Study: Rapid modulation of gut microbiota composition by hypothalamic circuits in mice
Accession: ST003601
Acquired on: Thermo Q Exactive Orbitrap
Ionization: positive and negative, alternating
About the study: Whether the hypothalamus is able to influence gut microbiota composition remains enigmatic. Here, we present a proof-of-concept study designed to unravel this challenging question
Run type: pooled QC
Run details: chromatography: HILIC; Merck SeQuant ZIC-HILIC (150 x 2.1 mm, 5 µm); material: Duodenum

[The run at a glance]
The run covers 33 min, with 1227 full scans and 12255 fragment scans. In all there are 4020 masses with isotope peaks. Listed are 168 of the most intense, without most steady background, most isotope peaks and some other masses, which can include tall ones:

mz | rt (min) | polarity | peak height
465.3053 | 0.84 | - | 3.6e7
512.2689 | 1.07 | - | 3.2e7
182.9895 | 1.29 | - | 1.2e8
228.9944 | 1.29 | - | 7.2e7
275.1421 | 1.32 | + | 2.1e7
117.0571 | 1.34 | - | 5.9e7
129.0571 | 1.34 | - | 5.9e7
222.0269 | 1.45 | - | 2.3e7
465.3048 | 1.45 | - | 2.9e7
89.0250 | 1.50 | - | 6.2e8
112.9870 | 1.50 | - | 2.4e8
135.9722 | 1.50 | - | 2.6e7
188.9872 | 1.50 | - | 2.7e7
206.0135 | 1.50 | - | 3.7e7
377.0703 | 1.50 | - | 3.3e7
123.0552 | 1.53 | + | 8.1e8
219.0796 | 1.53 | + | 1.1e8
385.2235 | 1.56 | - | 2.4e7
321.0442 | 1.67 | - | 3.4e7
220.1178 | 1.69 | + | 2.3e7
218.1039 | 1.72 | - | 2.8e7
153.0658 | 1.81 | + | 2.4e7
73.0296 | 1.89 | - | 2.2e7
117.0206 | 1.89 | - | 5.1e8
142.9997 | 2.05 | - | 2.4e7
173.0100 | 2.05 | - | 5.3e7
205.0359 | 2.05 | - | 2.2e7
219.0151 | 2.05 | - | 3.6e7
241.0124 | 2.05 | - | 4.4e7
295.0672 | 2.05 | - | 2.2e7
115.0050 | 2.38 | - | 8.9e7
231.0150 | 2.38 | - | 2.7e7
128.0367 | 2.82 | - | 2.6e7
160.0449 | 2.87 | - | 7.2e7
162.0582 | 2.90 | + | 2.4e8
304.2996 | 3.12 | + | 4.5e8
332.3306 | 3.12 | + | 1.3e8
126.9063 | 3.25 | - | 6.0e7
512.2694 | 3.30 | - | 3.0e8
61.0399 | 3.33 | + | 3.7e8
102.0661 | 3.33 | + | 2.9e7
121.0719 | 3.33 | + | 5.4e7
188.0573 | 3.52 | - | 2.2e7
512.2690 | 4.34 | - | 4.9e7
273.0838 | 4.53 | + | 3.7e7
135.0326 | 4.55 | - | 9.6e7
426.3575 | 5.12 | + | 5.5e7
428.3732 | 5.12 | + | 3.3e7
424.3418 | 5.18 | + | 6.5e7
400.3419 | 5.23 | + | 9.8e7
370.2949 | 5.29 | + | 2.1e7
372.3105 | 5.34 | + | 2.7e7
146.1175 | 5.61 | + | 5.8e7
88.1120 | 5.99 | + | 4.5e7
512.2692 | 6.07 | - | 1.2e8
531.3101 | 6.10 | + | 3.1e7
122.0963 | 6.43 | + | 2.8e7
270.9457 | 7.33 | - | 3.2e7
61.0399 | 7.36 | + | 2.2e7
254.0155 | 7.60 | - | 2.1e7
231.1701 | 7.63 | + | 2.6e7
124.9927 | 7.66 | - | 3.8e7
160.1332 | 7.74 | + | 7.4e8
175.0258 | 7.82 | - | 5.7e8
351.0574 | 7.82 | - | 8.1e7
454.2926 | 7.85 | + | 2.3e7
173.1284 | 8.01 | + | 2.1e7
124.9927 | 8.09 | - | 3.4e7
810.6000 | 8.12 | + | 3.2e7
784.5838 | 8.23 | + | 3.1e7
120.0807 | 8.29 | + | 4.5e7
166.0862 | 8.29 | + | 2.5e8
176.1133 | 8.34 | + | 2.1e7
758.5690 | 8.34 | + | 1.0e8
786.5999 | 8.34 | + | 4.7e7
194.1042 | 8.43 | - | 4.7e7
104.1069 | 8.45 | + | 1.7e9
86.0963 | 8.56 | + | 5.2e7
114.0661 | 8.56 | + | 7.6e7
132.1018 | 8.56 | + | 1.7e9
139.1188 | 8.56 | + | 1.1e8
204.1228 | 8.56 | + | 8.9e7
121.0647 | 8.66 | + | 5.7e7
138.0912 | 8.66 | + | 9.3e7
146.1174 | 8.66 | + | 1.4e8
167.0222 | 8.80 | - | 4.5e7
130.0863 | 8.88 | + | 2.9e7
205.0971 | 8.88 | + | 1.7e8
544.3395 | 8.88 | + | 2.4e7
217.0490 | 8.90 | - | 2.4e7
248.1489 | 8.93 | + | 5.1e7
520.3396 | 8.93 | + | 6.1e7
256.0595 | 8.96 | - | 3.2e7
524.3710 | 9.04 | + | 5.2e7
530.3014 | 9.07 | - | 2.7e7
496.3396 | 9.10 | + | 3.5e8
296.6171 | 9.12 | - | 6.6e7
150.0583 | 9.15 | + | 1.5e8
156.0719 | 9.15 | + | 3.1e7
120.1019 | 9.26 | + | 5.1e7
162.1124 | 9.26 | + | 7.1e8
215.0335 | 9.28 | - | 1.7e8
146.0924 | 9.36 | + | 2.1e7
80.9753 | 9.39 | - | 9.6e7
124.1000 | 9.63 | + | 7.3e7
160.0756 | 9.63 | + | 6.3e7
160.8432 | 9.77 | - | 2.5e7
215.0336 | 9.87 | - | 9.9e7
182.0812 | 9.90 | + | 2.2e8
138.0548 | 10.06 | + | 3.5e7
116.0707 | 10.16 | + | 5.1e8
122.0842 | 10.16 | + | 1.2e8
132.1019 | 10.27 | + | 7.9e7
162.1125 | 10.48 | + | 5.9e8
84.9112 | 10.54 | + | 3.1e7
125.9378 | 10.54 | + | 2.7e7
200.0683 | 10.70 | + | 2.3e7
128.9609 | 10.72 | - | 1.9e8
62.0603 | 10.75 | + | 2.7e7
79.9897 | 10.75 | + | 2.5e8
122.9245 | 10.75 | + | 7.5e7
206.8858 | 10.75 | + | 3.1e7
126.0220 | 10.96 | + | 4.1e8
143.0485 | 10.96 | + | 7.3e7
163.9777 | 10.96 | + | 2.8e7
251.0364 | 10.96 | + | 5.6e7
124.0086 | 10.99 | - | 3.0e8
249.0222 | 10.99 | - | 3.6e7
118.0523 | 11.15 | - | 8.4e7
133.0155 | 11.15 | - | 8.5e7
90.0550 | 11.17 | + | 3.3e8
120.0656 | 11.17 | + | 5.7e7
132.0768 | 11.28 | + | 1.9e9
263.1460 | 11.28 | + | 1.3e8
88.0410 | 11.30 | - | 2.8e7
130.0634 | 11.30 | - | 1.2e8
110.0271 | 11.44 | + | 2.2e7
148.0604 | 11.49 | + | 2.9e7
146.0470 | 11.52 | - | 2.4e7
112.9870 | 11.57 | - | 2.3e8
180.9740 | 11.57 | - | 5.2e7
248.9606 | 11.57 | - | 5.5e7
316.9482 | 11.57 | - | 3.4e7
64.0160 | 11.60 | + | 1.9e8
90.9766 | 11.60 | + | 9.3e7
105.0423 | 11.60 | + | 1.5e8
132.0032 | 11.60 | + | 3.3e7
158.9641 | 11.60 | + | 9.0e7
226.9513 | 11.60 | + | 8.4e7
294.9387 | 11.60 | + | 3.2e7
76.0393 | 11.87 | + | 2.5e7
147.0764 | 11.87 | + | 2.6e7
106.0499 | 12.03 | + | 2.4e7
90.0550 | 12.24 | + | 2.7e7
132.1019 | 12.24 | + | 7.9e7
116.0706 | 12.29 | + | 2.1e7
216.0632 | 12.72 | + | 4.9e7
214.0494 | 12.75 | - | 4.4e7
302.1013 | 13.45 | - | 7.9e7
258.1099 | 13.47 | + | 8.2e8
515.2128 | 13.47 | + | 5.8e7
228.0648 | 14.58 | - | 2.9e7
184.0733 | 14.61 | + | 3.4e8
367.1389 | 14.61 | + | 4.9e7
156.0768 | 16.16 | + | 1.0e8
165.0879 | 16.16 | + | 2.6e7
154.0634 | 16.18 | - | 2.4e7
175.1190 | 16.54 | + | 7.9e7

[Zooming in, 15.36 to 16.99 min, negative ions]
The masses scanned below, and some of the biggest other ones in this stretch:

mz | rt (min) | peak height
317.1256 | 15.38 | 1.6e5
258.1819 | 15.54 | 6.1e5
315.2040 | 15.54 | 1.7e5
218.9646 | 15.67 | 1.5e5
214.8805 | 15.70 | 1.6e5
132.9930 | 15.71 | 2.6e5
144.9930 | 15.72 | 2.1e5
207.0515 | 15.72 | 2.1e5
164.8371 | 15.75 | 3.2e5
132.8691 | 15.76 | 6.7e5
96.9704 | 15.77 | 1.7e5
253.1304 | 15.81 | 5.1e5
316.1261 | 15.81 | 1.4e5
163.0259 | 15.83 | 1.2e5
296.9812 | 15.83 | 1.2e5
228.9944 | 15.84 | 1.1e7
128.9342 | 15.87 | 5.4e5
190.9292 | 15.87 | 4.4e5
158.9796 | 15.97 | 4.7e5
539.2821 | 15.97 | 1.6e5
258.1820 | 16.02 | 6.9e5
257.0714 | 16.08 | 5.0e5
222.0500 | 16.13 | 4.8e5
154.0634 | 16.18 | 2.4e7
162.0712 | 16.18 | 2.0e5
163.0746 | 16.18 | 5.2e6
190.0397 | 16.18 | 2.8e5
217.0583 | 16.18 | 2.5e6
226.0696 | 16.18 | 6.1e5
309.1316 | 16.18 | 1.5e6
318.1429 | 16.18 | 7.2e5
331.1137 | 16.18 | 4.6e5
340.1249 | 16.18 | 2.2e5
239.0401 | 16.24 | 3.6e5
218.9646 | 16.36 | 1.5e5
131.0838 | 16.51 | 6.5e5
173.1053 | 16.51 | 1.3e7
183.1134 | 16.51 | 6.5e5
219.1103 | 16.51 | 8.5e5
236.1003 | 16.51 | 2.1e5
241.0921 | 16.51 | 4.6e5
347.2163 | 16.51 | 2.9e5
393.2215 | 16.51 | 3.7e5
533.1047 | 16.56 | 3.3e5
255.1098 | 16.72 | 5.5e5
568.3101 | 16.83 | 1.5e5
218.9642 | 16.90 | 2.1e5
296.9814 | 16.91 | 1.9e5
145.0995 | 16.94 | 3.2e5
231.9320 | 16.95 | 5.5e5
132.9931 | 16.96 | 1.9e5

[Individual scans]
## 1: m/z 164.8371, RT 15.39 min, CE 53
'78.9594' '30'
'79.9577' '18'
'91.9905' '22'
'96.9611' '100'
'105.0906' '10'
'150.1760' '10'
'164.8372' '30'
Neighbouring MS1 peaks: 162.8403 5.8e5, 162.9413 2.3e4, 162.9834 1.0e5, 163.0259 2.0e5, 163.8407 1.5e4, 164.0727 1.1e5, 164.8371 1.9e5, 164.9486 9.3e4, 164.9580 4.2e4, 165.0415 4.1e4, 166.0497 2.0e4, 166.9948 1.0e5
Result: Reads as inorganic or metal-containing ion. Estimated probability 0.80.

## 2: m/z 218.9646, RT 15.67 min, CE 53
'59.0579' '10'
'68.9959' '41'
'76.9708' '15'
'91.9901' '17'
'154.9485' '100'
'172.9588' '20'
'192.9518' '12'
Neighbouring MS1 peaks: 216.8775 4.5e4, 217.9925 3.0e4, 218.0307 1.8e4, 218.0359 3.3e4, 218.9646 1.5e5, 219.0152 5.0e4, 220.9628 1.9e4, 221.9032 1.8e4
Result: Tentative composition C3H7O7S2-. Estimated probability 0.79.
Peak formulas, by exact mass:
172.9588 = C2H5O5S2-
154.9485 = C2H3O4S2-
76.9708 = CHO2S-

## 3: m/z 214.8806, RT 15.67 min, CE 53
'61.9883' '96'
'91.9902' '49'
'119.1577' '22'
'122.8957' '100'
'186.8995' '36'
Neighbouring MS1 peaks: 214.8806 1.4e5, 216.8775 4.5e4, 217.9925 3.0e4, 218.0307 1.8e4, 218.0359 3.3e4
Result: Reads as inorganic or metal-containing ion. A better scan would help confirm this. Estimated probability 0.78.

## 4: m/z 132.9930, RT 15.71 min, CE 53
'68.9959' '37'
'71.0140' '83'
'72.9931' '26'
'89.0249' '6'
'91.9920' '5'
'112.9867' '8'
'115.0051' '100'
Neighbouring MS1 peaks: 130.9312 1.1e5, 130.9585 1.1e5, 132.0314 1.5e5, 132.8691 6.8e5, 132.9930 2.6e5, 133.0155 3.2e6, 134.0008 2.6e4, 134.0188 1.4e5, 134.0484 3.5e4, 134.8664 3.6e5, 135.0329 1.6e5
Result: By mass alone: 71.0140 C3H3O2-. The spectrum may be mixed.

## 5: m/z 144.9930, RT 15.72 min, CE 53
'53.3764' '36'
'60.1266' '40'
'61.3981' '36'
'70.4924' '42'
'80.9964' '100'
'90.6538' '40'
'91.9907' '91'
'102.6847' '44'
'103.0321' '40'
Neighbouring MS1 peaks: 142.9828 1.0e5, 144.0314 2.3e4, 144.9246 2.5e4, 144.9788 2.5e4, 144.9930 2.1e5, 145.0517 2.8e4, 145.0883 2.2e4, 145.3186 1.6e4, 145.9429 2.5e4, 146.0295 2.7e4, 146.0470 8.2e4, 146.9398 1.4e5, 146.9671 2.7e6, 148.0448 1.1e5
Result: Tentative composition C8HO3-. Much of the strong signal is not assigned to this ion.

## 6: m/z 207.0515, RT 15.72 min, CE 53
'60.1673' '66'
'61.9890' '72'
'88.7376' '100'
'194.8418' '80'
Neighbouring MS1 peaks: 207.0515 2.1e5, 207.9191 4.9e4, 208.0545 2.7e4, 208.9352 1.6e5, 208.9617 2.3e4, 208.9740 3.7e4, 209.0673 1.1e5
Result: Tentative composition C7H11O7-. A better scan would help confirm this. Much of the strong signal is not assigned to this ion.

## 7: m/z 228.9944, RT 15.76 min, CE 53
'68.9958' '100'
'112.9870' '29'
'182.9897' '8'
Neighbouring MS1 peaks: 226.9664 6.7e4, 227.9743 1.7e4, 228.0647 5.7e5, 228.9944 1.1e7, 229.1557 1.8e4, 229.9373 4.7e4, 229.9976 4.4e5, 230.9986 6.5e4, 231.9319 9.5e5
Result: Tentative composition C4H3F6O4-. Estimated probability 0.84.
Peak formulas, by exact mass:
182.9897 = C3HF6O2-
68.9958 = CF3-

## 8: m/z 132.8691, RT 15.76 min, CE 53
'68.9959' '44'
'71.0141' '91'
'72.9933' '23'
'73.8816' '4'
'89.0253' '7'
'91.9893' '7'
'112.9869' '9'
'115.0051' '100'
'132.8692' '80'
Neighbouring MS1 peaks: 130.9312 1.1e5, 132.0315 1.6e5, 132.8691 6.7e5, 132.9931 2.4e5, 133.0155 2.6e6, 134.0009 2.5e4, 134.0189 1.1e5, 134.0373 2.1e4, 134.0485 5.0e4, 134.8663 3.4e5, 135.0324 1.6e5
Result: Unknown. The spectrum may be mixed.

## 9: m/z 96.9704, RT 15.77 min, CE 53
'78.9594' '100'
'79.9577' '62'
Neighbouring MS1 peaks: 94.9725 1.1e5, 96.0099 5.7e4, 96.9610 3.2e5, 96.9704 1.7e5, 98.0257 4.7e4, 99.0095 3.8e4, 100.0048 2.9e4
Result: Reads as inorganic or metal-containing ion. Estimated probability 0.65. The spectrum may be mixed.

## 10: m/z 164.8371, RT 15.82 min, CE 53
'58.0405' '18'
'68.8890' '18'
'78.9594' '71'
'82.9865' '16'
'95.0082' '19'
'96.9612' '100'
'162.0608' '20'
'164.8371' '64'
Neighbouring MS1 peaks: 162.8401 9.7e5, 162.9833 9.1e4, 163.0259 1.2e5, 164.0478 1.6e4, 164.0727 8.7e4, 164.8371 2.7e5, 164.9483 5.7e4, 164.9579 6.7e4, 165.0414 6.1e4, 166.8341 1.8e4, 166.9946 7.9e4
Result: Reads as inorganic or metal-containing ion. Estimated probability 0.65.

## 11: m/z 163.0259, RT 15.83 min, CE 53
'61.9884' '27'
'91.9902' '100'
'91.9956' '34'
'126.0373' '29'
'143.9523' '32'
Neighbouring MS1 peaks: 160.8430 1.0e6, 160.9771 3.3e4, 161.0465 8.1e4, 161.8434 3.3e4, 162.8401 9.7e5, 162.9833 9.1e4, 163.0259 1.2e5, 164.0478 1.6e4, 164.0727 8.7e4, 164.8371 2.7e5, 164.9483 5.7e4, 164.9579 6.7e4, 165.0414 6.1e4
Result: Tentative composition C6H3N4O2-. The spectrum may be mixed.

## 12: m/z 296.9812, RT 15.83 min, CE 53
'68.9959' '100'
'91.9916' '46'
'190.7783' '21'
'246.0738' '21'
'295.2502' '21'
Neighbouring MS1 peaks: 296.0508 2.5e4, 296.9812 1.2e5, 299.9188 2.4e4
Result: Tentative composition C5H4F6NaO6-. This ion alone may not settle the call. Estimated probability 0.87.

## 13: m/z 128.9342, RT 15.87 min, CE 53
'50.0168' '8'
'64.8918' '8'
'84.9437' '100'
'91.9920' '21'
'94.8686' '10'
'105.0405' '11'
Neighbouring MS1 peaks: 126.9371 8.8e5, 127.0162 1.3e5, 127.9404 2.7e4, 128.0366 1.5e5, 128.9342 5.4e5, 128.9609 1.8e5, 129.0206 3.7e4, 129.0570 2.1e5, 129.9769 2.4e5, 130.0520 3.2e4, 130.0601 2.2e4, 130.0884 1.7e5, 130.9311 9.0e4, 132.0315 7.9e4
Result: Reads as inorganic or metal-containing ion. Estimated probability 0.65.

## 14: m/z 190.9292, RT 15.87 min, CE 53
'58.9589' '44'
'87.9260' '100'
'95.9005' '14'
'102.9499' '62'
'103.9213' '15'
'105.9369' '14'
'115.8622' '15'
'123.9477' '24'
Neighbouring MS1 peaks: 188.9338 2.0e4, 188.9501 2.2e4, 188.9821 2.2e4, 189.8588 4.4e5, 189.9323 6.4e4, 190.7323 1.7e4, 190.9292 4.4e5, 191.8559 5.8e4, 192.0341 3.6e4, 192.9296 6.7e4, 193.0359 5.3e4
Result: Reads as inorganic or metal-containing ion. Estimated probability 0.80.

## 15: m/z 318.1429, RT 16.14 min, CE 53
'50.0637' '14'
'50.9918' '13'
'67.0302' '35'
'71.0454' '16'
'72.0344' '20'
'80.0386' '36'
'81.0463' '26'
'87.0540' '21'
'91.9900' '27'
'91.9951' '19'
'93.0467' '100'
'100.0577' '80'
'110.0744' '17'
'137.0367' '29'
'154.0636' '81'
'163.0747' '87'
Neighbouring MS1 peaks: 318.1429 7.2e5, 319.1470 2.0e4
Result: By mass alone: 81.0463 C4H5N2-, 67.0302 C3H3N2-.

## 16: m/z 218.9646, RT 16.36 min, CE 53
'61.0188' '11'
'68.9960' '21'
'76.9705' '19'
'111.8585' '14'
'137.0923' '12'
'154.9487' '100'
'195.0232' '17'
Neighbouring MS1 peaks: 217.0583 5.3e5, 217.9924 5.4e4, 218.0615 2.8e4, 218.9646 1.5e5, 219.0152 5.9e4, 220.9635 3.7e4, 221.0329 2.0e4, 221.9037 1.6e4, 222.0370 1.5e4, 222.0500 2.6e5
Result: Tentative composition C3H7O7S2-. A better scan would help confirm this. Estimated probability 0.71.
Peak formulas, by exact mass:
154.9487 = C2H3O4S2-
76.9705 = CHO2S-

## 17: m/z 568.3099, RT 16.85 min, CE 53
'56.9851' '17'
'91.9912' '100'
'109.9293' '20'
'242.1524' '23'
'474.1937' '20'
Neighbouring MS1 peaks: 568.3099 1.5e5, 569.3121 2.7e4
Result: Candidate ion formulas, none certain: C22H51NO13P-, score 0.28.

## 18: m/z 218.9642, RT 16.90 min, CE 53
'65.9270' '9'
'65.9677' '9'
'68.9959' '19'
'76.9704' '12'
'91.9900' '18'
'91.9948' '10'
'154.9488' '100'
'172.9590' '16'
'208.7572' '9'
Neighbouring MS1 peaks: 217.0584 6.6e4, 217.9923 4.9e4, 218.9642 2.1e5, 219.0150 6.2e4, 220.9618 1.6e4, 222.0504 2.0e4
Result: Reads as inorganic or metal-containing ion. A better scan would help confirm this. Estimated probability 0.78.

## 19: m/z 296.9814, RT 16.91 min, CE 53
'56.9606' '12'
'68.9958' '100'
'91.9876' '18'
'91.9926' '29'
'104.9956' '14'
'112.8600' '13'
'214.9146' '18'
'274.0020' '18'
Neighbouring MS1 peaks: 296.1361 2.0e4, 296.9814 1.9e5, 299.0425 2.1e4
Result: Tentative composition C5H4F6NaO6-. This ion alone may not settle the call. Estimated probability 0.88.

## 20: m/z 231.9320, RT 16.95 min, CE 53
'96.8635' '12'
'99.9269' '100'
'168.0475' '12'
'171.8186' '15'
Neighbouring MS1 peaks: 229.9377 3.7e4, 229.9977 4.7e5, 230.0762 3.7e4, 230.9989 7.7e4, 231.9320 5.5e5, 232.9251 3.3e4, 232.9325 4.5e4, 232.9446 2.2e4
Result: Reads as inorganic or metal-containing ion. Estimated probability 0.65.

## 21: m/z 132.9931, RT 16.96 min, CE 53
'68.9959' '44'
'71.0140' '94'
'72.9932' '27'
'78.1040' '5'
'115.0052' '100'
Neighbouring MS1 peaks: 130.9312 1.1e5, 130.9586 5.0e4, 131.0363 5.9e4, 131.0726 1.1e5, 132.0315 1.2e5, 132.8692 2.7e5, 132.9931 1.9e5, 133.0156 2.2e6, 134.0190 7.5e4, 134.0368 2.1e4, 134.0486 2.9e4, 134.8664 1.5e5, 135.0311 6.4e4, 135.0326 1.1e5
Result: By mass alone: 71.0140 C3H3O2-. The spectrum may be mixed.

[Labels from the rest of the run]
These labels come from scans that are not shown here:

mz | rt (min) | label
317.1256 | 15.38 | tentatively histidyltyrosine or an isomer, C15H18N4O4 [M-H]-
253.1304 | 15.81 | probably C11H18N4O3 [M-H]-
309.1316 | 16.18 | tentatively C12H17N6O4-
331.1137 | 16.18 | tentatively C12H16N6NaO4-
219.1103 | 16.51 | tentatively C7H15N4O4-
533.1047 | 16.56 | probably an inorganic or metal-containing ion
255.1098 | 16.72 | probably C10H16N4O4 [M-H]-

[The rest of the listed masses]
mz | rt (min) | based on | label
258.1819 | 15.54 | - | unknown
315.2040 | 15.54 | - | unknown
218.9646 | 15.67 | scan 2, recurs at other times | tentatively C3H7O7S2- (perhaps background, or a peak's tail)
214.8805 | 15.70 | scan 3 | probably an inorganic or metal-containing ion
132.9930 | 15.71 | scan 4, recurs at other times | unknown (perhaps background, or a peak's tail)
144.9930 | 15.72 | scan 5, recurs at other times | tentatively C8HO3- (the spectrum may be mixed) (perhaps background, or a peak's tail)
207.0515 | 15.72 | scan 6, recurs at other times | tentatively C7H11O7- (the spectrum may be mixed) (perhaps background, or a peak's tail)
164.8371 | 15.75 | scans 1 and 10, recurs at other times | probably an inorganic or metal-containing ion (perhaps background, or a peak's tail)
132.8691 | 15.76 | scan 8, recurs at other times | unknown (perhaps background, or a peak's tail)
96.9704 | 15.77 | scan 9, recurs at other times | probably an inorganic or metal-containing ion (perhaps background, or a peak's tail)
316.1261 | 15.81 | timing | probably [M+NO3]- of the molecule that gives 253.1304 (C11H18N4O3)
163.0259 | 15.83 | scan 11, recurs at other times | tentatively C6H3N4O2- (the spectrum may be mixed) (perhaps background, or a peak's tail)
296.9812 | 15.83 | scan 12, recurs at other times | tentatively C5H4F6NaO6- (perhaps background, or a peak's tail)
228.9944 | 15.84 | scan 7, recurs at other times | tentatively C4H3F6O4- (perhaps background, or a peak's tail)
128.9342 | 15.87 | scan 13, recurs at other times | probably an inorganic or metal-containing ion (perhaps background, or a peak's tail)
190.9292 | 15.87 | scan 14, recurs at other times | probably an inorganic or metal-containing ion (perhaps background, or a peak's tail)
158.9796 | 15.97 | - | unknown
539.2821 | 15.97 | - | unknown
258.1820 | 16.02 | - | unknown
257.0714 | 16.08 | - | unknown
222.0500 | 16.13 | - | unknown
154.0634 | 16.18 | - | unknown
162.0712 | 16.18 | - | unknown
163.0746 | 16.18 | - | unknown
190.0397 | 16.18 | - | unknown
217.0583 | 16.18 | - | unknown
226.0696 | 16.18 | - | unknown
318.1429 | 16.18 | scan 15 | unknown
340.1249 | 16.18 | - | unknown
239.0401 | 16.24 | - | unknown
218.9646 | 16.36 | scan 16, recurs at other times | tentatively C3H7O7S2- (perhaps background, or a peak's tail)
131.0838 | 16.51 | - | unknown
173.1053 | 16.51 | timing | probably [M-H]- of the molecule that gives 219.1103 (tentatively C6H14N4O2)
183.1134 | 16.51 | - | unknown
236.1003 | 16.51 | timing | probably [M+NO3]- of the molecule that gives 219.1103 (tentatively C6H14N4O2)
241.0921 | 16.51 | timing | probably [M-H+HCOONa]- of the molecule that gives 219.1103 (tentatively C6H14N4O2)
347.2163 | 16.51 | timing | probably [2M-H]- of the molecule that gives 219.1103 (tentatively C6H14N4O2)
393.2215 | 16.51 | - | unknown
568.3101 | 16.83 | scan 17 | unknown
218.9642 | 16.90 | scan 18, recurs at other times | probably an inorganic or metal-containing ion (perhaps background, or a peak's tail)
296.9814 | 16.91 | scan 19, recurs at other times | tentatively C5H4F6NaO6- (perhaps background, or a peak's tail)
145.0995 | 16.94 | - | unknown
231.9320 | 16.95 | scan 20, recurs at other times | probably an inorganic or metal-containing ion (perhaps background, or a peak's tail)
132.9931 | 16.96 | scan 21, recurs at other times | unknown (perhaps background, or a peak's tail)

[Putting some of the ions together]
- At 15.81 min, 2 masses probably come from one molecule, C11H18N4O3: 253.1304 [M-H]- and 316.1261 [M+NO3]-.
- At 16.51 min, 5 masses probably come from one molecule, C6H14N4O2: 219.1103 [M+HCOO]-, 173.1053 [M-H]-, 236.1003 [M+NO3]-, 241.0921 [M-H+HCOONa]- and 347.2163 [2M-H]-.